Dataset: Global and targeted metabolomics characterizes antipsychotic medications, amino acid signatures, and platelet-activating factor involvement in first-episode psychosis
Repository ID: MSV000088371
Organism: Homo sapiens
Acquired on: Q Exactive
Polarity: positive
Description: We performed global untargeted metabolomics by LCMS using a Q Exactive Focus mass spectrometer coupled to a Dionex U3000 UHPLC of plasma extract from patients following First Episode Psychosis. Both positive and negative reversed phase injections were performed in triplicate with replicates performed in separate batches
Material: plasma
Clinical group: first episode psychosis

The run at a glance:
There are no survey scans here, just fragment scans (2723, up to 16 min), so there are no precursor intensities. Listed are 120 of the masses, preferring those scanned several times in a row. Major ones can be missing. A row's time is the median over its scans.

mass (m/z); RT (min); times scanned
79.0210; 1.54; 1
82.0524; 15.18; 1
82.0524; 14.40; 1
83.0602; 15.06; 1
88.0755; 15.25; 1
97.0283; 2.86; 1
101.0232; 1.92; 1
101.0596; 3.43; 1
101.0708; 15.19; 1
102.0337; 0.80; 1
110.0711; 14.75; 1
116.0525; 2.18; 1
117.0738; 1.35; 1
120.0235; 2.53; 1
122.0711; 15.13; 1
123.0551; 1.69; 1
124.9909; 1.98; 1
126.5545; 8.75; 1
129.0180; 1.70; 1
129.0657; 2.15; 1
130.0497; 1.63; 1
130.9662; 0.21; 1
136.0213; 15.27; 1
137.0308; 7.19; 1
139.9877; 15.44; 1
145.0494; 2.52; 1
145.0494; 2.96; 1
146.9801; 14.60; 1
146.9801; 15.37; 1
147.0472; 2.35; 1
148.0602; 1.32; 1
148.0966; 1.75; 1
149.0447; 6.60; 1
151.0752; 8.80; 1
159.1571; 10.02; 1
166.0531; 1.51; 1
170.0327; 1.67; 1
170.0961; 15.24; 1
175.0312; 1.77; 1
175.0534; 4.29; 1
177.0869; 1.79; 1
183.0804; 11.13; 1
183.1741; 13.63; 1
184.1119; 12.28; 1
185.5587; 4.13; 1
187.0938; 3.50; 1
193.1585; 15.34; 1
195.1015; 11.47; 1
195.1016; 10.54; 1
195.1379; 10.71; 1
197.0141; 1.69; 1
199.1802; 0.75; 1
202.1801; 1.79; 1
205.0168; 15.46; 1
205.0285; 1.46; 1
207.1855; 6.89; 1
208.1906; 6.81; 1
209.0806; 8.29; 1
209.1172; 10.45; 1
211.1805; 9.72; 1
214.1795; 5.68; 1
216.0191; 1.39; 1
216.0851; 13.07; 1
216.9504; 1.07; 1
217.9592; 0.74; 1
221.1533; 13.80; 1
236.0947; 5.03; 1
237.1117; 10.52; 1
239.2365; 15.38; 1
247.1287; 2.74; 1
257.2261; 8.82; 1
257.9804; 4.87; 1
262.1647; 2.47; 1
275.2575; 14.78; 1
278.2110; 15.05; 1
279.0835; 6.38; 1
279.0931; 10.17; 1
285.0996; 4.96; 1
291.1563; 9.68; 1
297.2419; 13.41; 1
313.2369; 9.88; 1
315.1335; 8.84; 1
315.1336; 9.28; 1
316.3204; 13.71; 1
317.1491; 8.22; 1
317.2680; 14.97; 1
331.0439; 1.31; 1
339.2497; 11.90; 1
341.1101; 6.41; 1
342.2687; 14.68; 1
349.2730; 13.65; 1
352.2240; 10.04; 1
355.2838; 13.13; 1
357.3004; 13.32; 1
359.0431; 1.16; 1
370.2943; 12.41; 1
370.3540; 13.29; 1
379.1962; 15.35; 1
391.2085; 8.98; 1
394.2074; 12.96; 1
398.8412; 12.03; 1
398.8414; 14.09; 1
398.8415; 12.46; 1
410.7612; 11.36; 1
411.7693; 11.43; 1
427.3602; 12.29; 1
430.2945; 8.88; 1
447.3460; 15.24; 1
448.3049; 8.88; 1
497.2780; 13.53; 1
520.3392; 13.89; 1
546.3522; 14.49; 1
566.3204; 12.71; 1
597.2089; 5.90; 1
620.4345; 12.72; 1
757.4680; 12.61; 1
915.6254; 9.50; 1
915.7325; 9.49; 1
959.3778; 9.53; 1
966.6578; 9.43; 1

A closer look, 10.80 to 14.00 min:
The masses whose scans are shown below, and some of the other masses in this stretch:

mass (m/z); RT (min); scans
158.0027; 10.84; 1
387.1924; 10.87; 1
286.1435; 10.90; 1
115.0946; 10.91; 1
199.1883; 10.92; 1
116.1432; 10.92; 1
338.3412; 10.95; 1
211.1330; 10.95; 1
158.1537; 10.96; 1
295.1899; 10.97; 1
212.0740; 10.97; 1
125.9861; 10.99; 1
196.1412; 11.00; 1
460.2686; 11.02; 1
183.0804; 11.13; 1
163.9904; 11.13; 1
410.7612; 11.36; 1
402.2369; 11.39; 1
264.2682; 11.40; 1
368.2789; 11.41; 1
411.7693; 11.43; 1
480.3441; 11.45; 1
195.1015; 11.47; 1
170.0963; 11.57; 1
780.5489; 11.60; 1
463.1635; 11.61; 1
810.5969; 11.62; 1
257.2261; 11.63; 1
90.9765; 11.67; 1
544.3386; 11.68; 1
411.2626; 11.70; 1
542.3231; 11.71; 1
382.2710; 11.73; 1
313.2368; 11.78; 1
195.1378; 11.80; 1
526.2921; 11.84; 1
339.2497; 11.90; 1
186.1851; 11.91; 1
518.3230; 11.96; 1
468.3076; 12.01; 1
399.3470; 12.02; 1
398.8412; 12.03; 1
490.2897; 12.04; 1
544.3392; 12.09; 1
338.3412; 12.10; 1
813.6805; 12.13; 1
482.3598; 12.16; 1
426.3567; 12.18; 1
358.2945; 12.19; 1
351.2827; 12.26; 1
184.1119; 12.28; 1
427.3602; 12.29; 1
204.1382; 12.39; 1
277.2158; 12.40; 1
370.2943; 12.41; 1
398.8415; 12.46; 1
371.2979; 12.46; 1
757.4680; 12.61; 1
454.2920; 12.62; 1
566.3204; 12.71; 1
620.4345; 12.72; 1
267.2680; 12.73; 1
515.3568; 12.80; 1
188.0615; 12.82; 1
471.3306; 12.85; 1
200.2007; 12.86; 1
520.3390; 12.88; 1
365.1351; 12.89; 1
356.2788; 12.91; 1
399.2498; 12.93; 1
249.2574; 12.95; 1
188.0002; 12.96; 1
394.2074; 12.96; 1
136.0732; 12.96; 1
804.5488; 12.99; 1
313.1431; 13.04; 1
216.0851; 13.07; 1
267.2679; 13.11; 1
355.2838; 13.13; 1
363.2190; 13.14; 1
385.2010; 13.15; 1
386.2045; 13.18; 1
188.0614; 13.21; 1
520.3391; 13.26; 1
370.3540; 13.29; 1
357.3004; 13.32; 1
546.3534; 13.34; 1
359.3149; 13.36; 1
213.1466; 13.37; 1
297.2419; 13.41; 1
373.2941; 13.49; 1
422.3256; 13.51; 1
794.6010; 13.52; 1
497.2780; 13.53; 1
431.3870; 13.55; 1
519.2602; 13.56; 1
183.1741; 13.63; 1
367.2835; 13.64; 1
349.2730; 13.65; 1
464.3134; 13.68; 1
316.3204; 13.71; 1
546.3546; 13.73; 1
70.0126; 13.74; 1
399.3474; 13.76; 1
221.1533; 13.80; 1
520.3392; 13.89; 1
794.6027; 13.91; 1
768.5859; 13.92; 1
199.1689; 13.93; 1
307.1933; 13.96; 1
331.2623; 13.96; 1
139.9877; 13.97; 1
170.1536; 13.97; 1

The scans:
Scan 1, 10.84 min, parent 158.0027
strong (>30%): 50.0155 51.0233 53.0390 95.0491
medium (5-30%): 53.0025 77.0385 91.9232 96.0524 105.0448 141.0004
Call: Not annotated.

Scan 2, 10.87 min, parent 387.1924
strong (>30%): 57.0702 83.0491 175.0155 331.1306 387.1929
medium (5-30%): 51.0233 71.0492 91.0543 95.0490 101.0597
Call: Ion formula probably C21H27N2O5+.

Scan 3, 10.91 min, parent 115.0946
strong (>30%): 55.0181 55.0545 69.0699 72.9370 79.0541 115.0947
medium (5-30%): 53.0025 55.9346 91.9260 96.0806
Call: [M+H]+ of C6H11NO; best candidate, uncertain: Caprolactam, OC1=NCCCCC1. What was isolated is the M+1 isotope of that ion.

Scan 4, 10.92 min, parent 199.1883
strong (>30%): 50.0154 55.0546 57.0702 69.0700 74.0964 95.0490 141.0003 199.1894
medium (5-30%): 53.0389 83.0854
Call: C12H24NO+; most likely C12H23NO as [M+H]+. No structure assigned. What was isolated is the M+1 isotope of that ion.

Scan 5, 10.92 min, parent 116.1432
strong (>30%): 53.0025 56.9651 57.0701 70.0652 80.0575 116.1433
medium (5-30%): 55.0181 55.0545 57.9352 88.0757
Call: Precursor loses C3H9N to 57.0701. Small ions: 57.0701 C4H9+.

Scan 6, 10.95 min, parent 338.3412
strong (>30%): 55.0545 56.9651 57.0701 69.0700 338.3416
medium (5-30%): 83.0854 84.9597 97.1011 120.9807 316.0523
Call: Ion formula C22H44NO+; adduct and structure open.
Peak assignments: m/z 338.3416 precursor | m/z 97.1011 C7H13+ | m/z 83.0854 C6H11+ | m/z 69.0700 C5H9+ | m/z 57.0701 C4H9+ | m/z 55.0545 C4H7+

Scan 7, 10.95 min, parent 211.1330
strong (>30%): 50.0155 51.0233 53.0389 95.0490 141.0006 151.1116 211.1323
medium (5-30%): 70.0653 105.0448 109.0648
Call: Precursor loses C2H4O2 to 151.1116. Small ions: 151.1116 C10H15O+, 109.0648 C7H9O+, 95.0490 C6H7O+, 53.0389 C4H5+, 51.0233 C4H3+.

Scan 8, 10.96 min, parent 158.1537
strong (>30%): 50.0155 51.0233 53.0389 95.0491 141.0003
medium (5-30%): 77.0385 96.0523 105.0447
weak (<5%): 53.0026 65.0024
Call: Ion formula probably C9H20NO+. The call may need more than this one scan.

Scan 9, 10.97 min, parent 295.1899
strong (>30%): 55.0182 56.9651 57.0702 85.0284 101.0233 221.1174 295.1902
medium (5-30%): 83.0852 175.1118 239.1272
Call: C17H27O4+; most likely C17H26O4 as [M+H]+. No structure assigned.
Peak assignments: m/z 295.1902 precursor | m/z 239.1272 C13H19O4+ | m/z 221.1174 C13H17O3+ | m/z 175.1118 C12H15O+ | m/z 101.0233 C4H5O3+ | m/z 85.0284 C4H5O2+ | m/z 83.0852 C6H11+ | m/z 57.0702 C4H9+ | m/z 55.0182 C3H3O+

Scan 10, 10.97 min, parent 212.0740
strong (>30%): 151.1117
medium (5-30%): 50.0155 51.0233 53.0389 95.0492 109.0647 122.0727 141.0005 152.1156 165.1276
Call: Ion formula probably C10H14NO2S+. The call may need more than this one scan.
Peak assignments: m/z 141.0005 C6H5O2S+ | m/z 122.0727 C8H10O+• | m/z 109.0647 C7H9O+ | m/z 95.0492 C6H7O+ | m/z 53.0389 C4H5+ | m/z 51.0233 C4H3+ | m/z 50.0155 C4H2+•

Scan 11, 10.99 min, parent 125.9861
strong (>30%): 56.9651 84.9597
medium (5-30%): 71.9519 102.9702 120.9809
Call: Likely inorganic or metal-containing ion.

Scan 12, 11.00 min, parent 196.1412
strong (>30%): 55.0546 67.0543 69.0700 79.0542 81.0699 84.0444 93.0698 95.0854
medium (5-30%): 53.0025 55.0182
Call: Ion formula C12H19O2+; adduct and structure open. What was isolated is the M+1 isotope of that ion.

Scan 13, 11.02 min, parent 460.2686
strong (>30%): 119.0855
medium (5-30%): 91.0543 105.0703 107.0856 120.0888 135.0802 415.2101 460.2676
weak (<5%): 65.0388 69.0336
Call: Ion formula probably C26H38NO6+. A better scan would help confirm this.
Peak assignments: m/z 460.2676 precursor | m/z 415.2101 C24H31O6+ | m/z 135.0802 C9H11O+ | m/z 119.0855 C9H11+ | m/z 107.0856 C8H11+ | m/z 105.0703 C8H9+ | m/z 91.0543 C7H7+

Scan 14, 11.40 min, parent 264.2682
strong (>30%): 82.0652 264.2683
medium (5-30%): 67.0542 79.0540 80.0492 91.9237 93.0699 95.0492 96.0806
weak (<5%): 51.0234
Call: Ion formula C18H34N+; adduct and structure open.
Peak assignments: m/z 264.2683 precursor | m/z 96.0806 C6H10N+ | m/z 93.0699 C7H9+ | m/z 82.0652 C5H8N+ | m/z 80.0492 C5H6N+ | m/z 79.0540 C6H7+ | m/z 67.0542 C5H7+ | m/z 51.0234 C4H3+

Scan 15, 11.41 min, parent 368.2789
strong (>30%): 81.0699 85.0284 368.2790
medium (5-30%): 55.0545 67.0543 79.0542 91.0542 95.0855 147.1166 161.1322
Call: Ion formula C21H38NO4+; adduct and structure open. Class: Fatty Acyls.
Peak assignments: m/z 368.2790 precursor | m/z 161.1322 C12H17+ | m/z 147.1166 C11H15+ | m/z 95.0855 C7H11+ | m/z 91.0542 C7H7+ | m/z 85.0284 C4H5O2+ | m/z 81.0699 C6H9+ | m/z 79.0542 C6H7+ | m/z 67.0543 C5H7+ | m/z 55.0545 C4H7+

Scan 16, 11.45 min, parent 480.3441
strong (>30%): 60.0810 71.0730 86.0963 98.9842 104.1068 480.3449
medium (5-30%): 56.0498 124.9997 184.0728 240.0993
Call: Ion formula C24H51NO6P+; adduct and structure open. Class: Glycerophospholipids.
Peak assignments: m/z 480.3449 precursor | m/z 240.0993 C8H19NO5P+ | m/z 184.0728 C5H15NO4P+ | m/z 124.9997 C2H6O4P+ | m/z 104.1068 C5H14NO+ | m/z 98.9842 H4O4P+ | m/z 86.0963 C5H12N+ | m/z 60.0810 C3H10N+ | m/z 56.0498 C3H6N+

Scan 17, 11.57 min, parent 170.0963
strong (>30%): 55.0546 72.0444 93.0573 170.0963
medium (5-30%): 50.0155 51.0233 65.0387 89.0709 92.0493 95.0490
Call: Ion formula C12H12N+; adduct and structure open. Class: Benzene and substituted derivatives.
Peak assignments: m/z 170.0963 precursor | m/z 93.0573 C6H7N+• | m/z 92.0493 C6H6N+ | m/z 65.0387 C5H5+ | m/z 55.0546 C4H7+ | m/z 51.0233 C4H3+ | m/z 50.0155 C4H2+•

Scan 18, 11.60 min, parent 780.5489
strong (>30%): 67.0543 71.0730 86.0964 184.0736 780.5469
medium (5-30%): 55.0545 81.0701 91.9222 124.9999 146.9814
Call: Lipid PC 34:2 (C42H80NO8P, [M+Na]+); chains and positions are not fixed. This ion alone may not settle the call.
Peak assignments: m/z 780.5469 precursor | m/z 146.9814 C2H5NaO4P+ | m/z 86.0964 C5H12N+ | m/z 81.0701 C6H9+ | m/z 67.0543 C5H7+ | m/z 55.0545 C4H7+

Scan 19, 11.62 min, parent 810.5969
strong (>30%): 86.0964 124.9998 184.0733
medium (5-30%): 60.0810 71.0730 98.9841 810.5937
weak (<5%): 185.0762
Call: PC 38:4, C46H84NO8P, [M+H]+; phosphatidylcholine by its class-specific fragments. Only the total of carbons and double bonds is known.
Peak assignments: m/z 810.5937 precursor | m/z 184.0733 C5H15NO4P+ | m/z 124.9998 C2H6O4P+ | m/z 98.9841 H4O4P+ | m/z 86.0964 C5H12N+ | m/z 60.0810 C3H10N+

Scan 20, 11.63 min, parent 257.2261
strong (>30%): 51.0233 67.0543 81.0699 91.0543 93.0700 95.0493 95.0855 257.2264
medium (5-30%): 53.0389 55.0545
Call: Ion formula C19H29+; adduct and structure open. Class: Steroids and steroid derivatives.
Structure candidates, most likely first: Androstane-3,17-diol, CC12CCC3C(CCC4CC(O)CCC43C)C1CCC2O as [M+H-2H2O]+, p=0.20 | CC12C=CCC1C1CC=C3CCCCC3(C)C1CC2 as [M+H]+, p=0.12 | Androstenol, CC12C=CCC1C1CCC3CC(O)CCC3(C)C1CC2 as [M+H-H2O]+, p=0.09 | CC12CCCC=C1CCC1C2CCC2(C)C(O)CCC12 as [M+H-H2O]+, p=0.06 | CC12CCCC1C1C(O)C=C3CCCCC3(C)C1CC2 as [M+H-H2O]+, p=0.05 | something else, p=0.48
Peak assignments: m/z 257.2264 precursor | m/z 95.0855 C7H11+ | m/z 93.0700 C7H9+ | m/z 91.0543 C7H7+ | m/z 81.0699 C6H9+ | m/z 67.0543 C5H7+ | m/z 55.0545 C4H7+ | m/z 53.0389 C4H5+ | m/z 51.0233 C4H3+

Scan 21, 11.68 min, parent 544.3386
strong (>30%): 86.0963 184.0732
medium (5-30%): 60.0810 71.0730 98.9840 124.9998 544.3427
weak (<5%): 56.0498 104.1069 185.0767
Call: Lipid: LPC 20:4 (C28H50NO7P, [M+H]+). The chain is known only by its carbons and double bonds.
Peak assignments: m/z 544.3427 precursor | m/z 184.0732 C5H15NO4P+ | m/z 124.9998 C2H6O4P+ | m/z 98.9840 H4O4P+ | m/z 86.0963 C5H12N+ | m/z 60.0810 C3H10N+

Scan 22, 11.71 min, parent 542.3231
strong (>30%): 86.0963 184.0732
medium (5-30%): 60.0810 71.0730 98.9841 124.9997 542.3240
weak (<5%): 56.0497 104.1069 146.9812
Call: Ion formula C28H49NO7P+; adduct and structure open. Class: Glycerophospholipids.
Peak assignments: m/z 542.3240 precursor | m/z 184.0732 C5H15NO4P+ | m/z 124.9997 C2H6O4P+ | m/z 98.9841 H4O4P+ | m/z 86.0963 C5H12N+ | m/z 60.0810 C3H10N+

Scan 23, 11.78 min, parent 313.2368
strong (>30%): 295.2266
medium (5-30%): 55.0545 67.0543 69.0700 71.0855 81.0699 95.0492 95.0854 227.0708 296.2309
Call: C18H33O4+; most likely C18H32O4 as [M+H]+. No structure assigned.
Peak assignments: m/z 295.2266 C18H31O3+ | m/z 95.0854 C7H11+ | m/z 95.0492 C6H7O+ | m/z 81.0699 C6H9+ | m/z 71.0855 C5H11+ | m/z 69.0700 C5H9+ | m/z 67.0543 C5H7+ | m/z 55.0545 C4H7+

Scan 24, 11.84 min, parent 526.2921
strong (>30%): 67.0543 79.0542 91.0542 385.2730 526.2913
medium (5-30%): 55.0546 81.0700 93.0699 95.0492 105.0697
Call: Ion formula C27H45NO7P+; adduct and structure open.
Peak assignments: m/z 526.2913 precursor | m/z 385.2730 C25H37O3+ | m/z 105.0697 C8H9+ | m/z 95.0492 C6H7O+ | m/z 93.0699 C7H9+ | m/z 91.0542 C7H7+ | m/z 81.0700 C6H9+ | m/z 79.0542 C6H7+ | m/z 67.0543 C5H7+ | m/z 55.0546 C4H7+

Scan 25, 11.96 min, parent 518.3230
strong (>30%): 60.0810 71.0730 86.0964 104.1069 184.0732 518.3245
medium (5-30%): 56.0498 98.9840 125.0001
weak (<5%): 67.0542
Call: Fragments are those of a lysophosphatidylcholine. Mass fits LPC 18:3, C26H48NO7P, as [M+H]+.
Peak assignments: m/z 518.3245 precursor | m/z 184.0732 C5H15NO4P+ | m/z 125.0001 C2H6O4P+ | m/z 104.1069 C5H14NO+ | m/z 98.9840 H4O4P+ | m/z 86.0964 C5H12N+ | m/z 60.0810 C3H10N+ | m/z 56.0498 C3H6N+

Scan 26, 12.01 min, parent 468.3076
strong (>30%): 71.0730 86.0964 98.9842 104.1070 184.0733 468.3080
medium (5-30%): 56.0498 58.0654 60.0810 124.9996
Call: LPC 14:0, C22H46NO7P, [M+H]+; lysophosphatidylcholine by its class-specific fragments.
Peak assignments: m/z 468.3080 precursor | m/z 184.0733 C5H15NO4P+ | m/z 124.9996 C2H6O4P+ | m/z 104.1070 C5H14NO+ | m/z 98.9842 H4O4P+ | m/z 86.0964 C5H12N+ | m/z 60.0810 C3H10N+ | m/z 58.0654 C3H8N+ | m/z 56.0498 C3H6N+

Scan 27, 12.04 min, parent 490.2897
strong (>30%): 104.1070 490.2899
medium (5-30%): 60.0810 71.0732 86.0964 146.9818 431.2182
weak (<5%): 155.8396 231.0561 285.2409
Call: Comes out with scan 26, and together they fit one molecule, C22H46NO7P, as [M+H]+ there and [M+Na]+ here. [M+Na]+ of LPC 14:0, C22H46NO7P; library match, given at the level the spectrum supports. Branching and the place of the chain on the backbone are not determined. Class: lysophosphatidylcholine.
Peak assignments: m/z 490.2899 precursor | m/z 431.2182 C19H37NaO7P+ | m/z 146.9818 C2H5NaO4P+ | m/z 104.1070 C5H14NO+ | m/z 86.0964 C5H12N+

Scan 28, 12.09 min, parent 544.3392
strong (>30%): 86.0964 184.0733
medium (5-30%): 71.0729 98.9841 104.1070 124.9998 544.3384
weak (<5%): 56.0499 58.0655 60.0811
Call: Fragments are those of a lysophosphatidylcholine. Mass fits LPC 20:4, C28H50NO7P, as [M+H]+. The chain is known only by its carbons and double bonds.
Peak assignments: m/z 544.3384 precursor | m/z 184.0733 C5H15NO4P+ | m/z 124.9998 C2H6O4P+ | m/z 104.1070 C5H14NO+ | m/z 98.9841 H4O4P+ | m/z 86.0964 C5H12N+ | m/z 60.0811 C3H10N+

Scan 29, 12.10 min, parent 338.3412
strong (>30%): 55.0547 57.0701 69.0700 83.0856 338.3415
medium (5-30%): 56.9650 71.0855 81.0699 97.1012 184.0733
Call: C22H44NO+; most likely C22H43NO as [M+H]+. No structure assigned. Class: Fatty Acyls.
Peak assignments: m/z 338.3415 precursor | m/z 97.1012 C7H13+ | m/z 83.0856 C6H11+ | m/z 81.0699 C6H9+ | m/z 71.0855 C5H11+ | m/z 69.0700 C5H9+ | m/z 57.0701 C4H9+ | m/z 55.0547 C4H7+

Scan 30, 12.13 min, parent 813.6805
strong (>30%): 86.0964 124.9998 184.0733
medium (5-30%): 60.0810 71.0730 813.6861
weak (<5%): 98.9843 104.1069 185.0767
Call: [M+H]+ of SM 42:2;O2, C47H93N2O6P (rule-based lipid annotation).
Peak assignments: m/z 813.6861 precursor | m/z 184.0733 C5H15NO4P+ | m/z 124.9998 C2H6O4P+ | m/z 104.1069 C5H14NO+ | m/z 86.0964 C5H12N+ | m/z 60.0810 C3H10N+

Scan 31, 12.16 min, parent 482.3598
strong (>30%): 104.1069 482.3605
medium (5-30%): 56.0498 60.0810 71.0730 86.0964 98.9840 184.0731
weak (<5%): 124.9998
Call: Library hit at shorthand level: LPC O-16:0 | C24H52NO6P | [M+H]+. Class: ether lysophosphatidylcholine.
Peak assignments: m/z 482.3605 precursor | m/z 184.0731 C5H15NO4P+ | m/z 124.9998 C2H6O4P+ | m/z 104.1069 C5H14NO+ | m/z 98.9840 H4O4P+ | m/z 86.0964 C5H12N+ | m/z 60.0810 C3H10N+ | m/z 56.0498 C3H6N+

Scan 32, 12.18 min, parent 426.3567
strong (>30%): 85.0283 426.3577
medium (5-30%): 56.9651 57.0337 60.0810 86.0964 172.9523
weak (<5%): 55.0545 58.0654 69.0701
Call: C25H47NO4, [M+H]+: CAR 18:1 or an isomer (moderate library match). (acylcarnitine).
Peak assignments: m/z 426.3577 precursor | m/z 85.0283 C4H5O2+ | m/z 69.0701 C5H9+ | m/z 60.0810 C3H10N+ | m/z 57.0337 C3H5O+ | m/z 55.0545 C4H7+

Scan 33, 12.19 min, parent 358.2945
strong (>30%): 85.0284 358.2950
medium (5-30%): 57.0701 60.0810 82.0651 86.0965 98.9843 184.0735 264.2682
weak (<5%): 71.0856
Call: Ion formula C20H40NO4+; adduct and structure open. Class: Fatty Acyls.
Peak assignments: m/z 358.2950 precursor | m/z 264.2682 C18H34N+ | m/z 86.0965 C5H12N+ | m/z 85.0284 C4H5O2+ | m/z 82.0651 C5H8N+ | m/z 60.0810 C3H10N+ | m/z 57.0701 C4H9+

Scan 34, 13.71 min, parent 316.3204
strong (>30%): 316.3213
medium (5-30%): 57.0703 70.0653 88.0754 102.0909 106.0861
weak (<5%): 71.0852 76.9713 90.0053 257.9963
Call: Ion formula C19H42NO2+; adduct and structure open.
Peak assignments: m/z 316.3213 precursor | m/z 71.0852 C5H11+ | m/z 57.0703 C4H9+

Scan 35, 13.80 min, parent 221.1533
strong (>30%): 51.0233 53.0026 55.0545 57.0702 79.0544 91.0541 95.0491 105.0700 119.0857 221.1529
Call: Ion formula C14H21O2+; adduct and structure open.
Structure candidates for C14H20O2 [M+H]+, most likely first: 2,6-Di-tert-butyl-1,4-benzoquinone, CC(C)(C)C1=CC(=O)C=C(C(C)(C)C)C1=O, p=0.14 | something else, p=0.86
Peak assignments: m/z 221.1529 precursor | m/z 119.0857 C9H11+ | m/z 105.0700 C8H9+ | m/z 95.0491 C6H7O+ | m/z 91.0541 C7H7+ | m/z 79.0544 C6H7+ | m/z 57.0702 C4H9+ | m/z 55.0545 C4H7+ | m/z 53.0026 C3HO+ | m/z 51.0233 C4H3+

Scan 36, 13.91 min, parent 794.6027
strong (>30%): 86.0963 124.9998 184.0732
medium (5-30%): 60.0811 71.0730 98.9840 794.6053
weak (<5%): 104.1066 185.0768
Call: ether phosphatidylcholine; PC O-38:5; C46H84NO7P; [M+H]+.
Peak assignments: m/z 794.6053 precursor | m/z 184.0732 C5H15NO4P+ | m/z 124.9998 C2H6O4P+ | m/z 98.9840 H4O4P+ | m/z 86.0963 C5H12N+ | m/z 60.0811 C3H10N+

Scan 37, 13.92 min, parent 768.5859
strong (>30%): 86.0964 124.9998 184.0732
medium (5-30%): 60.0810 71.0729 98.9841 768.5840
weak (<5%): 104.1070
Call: [M+H]+ of PC O-36:4, C44H82NO7P (rule-based lipid annotation). Only the total of carbons and double bonds is known.
Peak assignments: m/z 768.5840 precursor | m/z 184.0732 C5H15NO4P+ | m/z 124.9998 C2H6O4P+ | m/z 98.9841 H4O4P+ | m/z 86.0964 C5H12N+ | m/z 60.0810 C3H10N+

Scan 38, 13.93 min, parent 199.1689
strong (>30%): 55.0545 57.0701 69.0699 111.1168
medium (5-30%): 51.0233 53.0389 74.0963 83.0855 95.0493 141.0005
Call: C12H23O2+; most likely C12H22O2 as [M+H]+. No structure assigned.
Structure candidates for C12H22O2 [M+H]+, most likely first: Citronellyloxyacetaldehyde, CC(C)=CCCC(C)CCOCC=O, p=0.20 | Citronellyl acetate, CC(=O)OCCC(C)CCC=C(C)C, p=0.09 | something else, p=0.71
Peak assignments: m/z 111.1168 C8H15+ | m/z 95.0493 C6H7O+ | m/z 83.0855 C6H11+ | m/z 69.0699 C5H9+ | m/z 57.0701 C4H9+ | m/z 55.0545 C4H7+ | m/z 53.0389 C4H5+ | m/z 51.0233 C4H3+

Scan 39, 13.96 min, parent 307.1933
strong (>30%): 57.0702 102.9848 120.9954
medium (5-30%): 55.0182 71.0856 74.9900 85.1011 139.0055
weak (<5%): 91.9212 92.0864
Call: C15H31O4S+; most likely C15H30O4S as [M+H]+. No structure assigned.
Structure candidates for C15H30O4S [M+H]+, most likely first: 3-dodecylsulfonylpropanoic acid, CCCCCCCCCCCCS(=O)(=O)CCC(=O)O, p=0.16 | something else, p=0.84
Peak assignments: m/z 139.0055 C3H7O4S+ | m/z 120.9954 C3H5O3S+ | m/z 102.9848 C3H3O2S+ | m/z 85.1011 C6H13+ | m/z 74.9900 C2H3OS+ | m/z 71.0856 C5H11+ | m/z 57.0702 C4H9+ | m/z 55.0182 C3H3O+

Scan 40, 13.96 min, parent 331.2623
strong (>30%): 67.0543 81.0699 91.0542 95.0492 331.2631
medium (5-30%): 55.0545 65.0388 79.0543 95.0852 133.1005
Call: Ion formula C22H35O2+; adduct and structure open.
Peak assignments: m/z 331.2631 precursor | m/z 133.1005 C10H13+ | m/z 95.0852 C7H11+ | m/z 95.0492 C6H7O+ | m/z 91.0542 C7H7+ | m/z 81.0699 C6H9+ | m/z 79.0543 C6H7+ | m/z 67.0543 C5H7+ | m/z 65.0388 C5H5+ | m/z 55.0545 C4H7+

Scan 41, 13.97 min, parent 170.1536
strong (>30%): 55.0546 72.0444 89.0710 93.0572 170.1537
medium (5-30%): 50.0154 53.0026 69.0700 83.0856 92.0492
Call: Ion formula C10H20NO+; adduct and structure open.
Peak assignments: m/z 170.1537 precursor | m/z 83.0856 C6H11+ | m/z 72.0444 C3H6NO+ | m/z 69.0700 C5H9+ | m/z 55.0546 C4H7+ | m/z 53.0026 C3HO+ | m/z 50.0154 C4H2+•

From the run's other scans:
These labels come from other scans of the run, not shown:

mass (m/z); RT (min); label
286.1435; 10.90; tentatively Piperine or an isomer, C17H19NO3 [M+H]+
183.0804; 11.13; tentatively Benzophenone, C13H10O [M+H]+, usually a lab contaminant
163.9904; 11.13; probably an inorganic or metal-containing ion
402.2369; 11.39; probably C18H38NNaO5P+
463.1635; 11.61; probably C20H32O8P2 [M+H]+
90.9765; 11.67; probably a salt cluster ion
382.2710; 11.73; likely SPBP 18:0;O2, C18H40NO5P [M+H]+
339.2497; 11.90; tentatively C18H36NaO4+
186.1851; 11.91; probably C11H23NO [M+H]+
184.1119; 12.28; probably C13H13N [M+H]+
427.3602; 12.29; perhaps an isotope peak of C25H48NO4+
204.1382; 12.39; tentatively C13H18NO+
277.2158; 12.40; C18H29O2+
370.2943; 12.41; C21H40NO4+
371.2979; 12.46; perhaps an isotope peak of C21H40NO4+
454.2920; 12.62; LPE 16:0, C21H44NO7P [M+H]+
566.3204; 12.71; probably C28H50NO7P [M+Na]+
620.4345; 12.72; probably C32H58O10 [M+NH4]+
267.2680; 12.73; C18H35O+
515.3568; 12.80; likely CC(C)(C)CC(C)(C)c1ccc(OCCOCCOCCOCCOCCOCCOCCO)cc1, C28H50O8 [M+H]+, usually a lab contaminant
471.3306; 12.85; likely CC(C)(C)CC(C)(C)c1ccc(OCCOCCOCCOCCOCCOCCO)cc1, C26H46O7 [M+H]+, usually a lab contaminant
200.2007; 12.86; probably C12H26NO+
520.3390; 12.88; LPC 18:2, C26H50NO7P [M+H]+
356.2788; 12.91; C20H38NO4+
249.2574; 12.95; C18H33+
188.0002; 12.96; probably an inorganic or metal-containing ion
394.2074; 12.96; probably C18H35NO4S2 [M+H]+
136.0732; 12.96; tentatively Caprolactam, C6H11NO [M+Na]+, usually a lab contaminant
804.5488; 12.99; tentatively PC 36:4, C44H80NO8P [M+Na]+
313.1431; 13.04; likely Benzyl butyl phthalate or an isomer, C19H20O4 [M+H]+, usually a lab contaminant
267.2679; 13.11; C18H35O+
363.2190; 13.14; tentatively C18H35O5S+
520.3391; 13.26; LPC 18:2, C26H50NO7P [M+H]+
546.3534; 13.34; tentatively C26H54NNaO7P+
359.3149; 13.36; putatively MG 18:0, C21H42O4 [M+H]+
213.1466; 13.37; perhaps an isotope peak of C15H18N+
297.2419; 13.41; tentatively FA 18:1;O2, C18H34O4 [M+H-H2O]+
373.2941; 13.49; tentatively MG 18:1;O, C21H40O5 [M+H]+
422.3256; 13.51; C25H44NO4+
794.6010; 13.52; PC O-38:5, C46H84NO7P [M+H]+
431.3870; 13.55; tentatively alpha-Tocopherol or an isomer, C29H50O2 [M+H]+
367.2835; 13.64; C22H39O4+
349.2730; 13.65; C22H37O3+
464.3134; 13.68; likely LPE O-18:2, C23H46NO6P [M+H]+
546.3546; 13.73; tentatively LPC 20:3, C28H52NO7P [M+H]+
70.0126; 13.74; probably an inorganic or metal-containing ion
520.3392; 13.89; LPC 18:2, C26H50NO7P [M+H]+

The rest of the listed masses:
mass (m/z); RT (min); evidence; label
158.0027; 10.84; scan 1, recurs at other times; unknown (perhaps background, or a peak's tail)
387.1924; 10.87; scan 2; tentatively C21H27N2O5+
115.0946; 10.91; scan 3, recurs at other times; perhaps an isotope peak of C6H12NO+ (perhaps background, or a peak's tail)
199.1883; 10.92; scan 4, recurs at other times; perhaps an isotope peak of C12H24NO+ (perhaps background, or a peak's tail)
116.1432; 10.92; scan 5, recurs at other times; unknown (perhaps background, or a peak's tail)
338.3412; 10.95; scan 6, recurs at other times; C22H44NO+ (perhaps background, or a peak's tail)
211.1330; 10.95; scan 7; unknown
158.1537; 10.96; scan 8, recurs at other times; tentatively C9H20NO+ (perhaps background, or a peak's tail)
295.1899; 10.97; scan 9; probably C17H26O4 [M+H]+
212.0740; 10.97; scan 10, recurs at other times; tentatively C10H14NO2S+ (perhaps background, or a peak's tail)
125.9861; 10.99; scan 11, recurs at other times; probably an inorganic or metal-containing ion (perhaps background, or a peak's tail)
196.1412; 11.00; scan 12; perhaps an isotope peak of C12H19O2+
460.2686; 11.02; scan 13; tentatively C26H38NO6+
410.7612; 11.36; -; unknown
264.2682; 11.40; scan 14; C18H34N+
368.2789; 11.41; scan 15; C21H38NO4+
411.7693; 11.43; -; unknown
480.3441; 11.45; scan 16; C24H51NO6P+
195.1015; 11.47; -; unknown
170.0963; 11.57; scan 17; C12H12N+
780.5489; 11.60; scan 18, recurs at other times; likely PC 34:2, C42H80NO8P [M+Na]+ (perhaps background, or a peak's tail)
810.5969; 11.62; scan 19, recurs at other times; PC 38:4, C46H84NO8P [M+H]+ (perhaps background, or a peak's tail)
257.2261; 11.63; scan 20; C19H29+
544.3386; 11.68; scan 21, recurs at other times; LPC 20:4, C28H50NO7P [M+H]+ (perhaps background, or a peak's tail)
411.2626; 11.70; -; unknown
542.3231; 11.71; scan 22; C28H49NO7P+
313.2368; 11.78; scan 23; probably C18H32O4 [M+H]+
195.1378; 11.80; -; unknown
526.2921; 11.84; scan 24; C27H45NO7P+
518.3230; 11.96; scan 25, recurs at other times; LPC 18:3, C26H48NO7P [M+H]+ (perhaps background, or a peak's tail)
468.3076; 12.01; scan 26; LPC 14:0, C22H46NO7P [M+H]+
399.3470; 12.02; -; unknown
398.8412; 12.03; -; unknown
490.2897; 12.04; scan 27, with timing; probably [M+Na]+ of the molecule that gives 468.3076 (LPC 14:0)
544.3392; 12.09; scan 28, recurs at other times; LPC 20:4, C28H50NO7P [M+H]+ (perhaps background, or a peak's tail)
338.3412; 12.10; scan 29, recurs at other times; probably C22H43NO [M+H]+ (perhaps background, or a peak's tail)
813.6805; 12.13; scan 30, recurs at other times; SM 42:2;O2, C47H93N2O6P [M+H]+ (perhaps background, or a peak's tail)
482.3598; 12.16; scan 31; putatively LPC O-16:0, C24H52NO6P [M+H]+
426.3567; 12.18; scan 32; tentatively CAR 18:1 or an isomer, C25H47NO4 [M+H]+
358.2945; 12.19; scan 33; C20H40NO4+
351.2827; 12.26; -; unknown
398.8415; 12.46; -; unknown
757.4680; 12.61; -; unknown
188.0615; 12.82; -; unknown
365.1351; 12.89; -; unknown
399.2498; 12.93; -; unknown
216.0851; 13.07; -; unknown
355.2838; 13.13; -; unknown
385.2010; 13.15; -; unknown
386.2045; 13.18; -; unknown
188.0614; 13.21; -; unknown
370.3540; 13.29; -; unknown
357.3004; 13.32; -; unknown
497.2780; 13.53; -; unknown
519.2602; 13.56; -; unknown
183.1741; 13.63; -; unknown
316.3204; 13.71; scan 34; C19H42NO2+
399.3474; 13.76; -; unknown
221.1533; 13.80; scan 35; C14H21O2+
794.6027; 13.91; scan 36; PC O-38:5, C46H84NO7P [M+H]+
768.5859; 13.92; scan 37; PC O-36:4, C44H82NO7P [M+H]+
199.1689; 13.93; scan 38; probably C12H22O2 [M+H]+
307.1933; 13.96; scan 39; probably C15H30O4S [M+H]+
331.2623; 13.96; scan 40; C22H35O2+
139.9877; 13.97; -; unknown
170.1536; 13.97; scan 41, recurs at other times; C10H20NO+ (perhaps background, or a peak's tail)

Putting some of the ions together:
- At 12.01 min, 2 masses probably come from one molecule, LPC 14:0 (C22H46NO7P): 468.3076 [M+H]+ and 490.2897 [M+Na]+.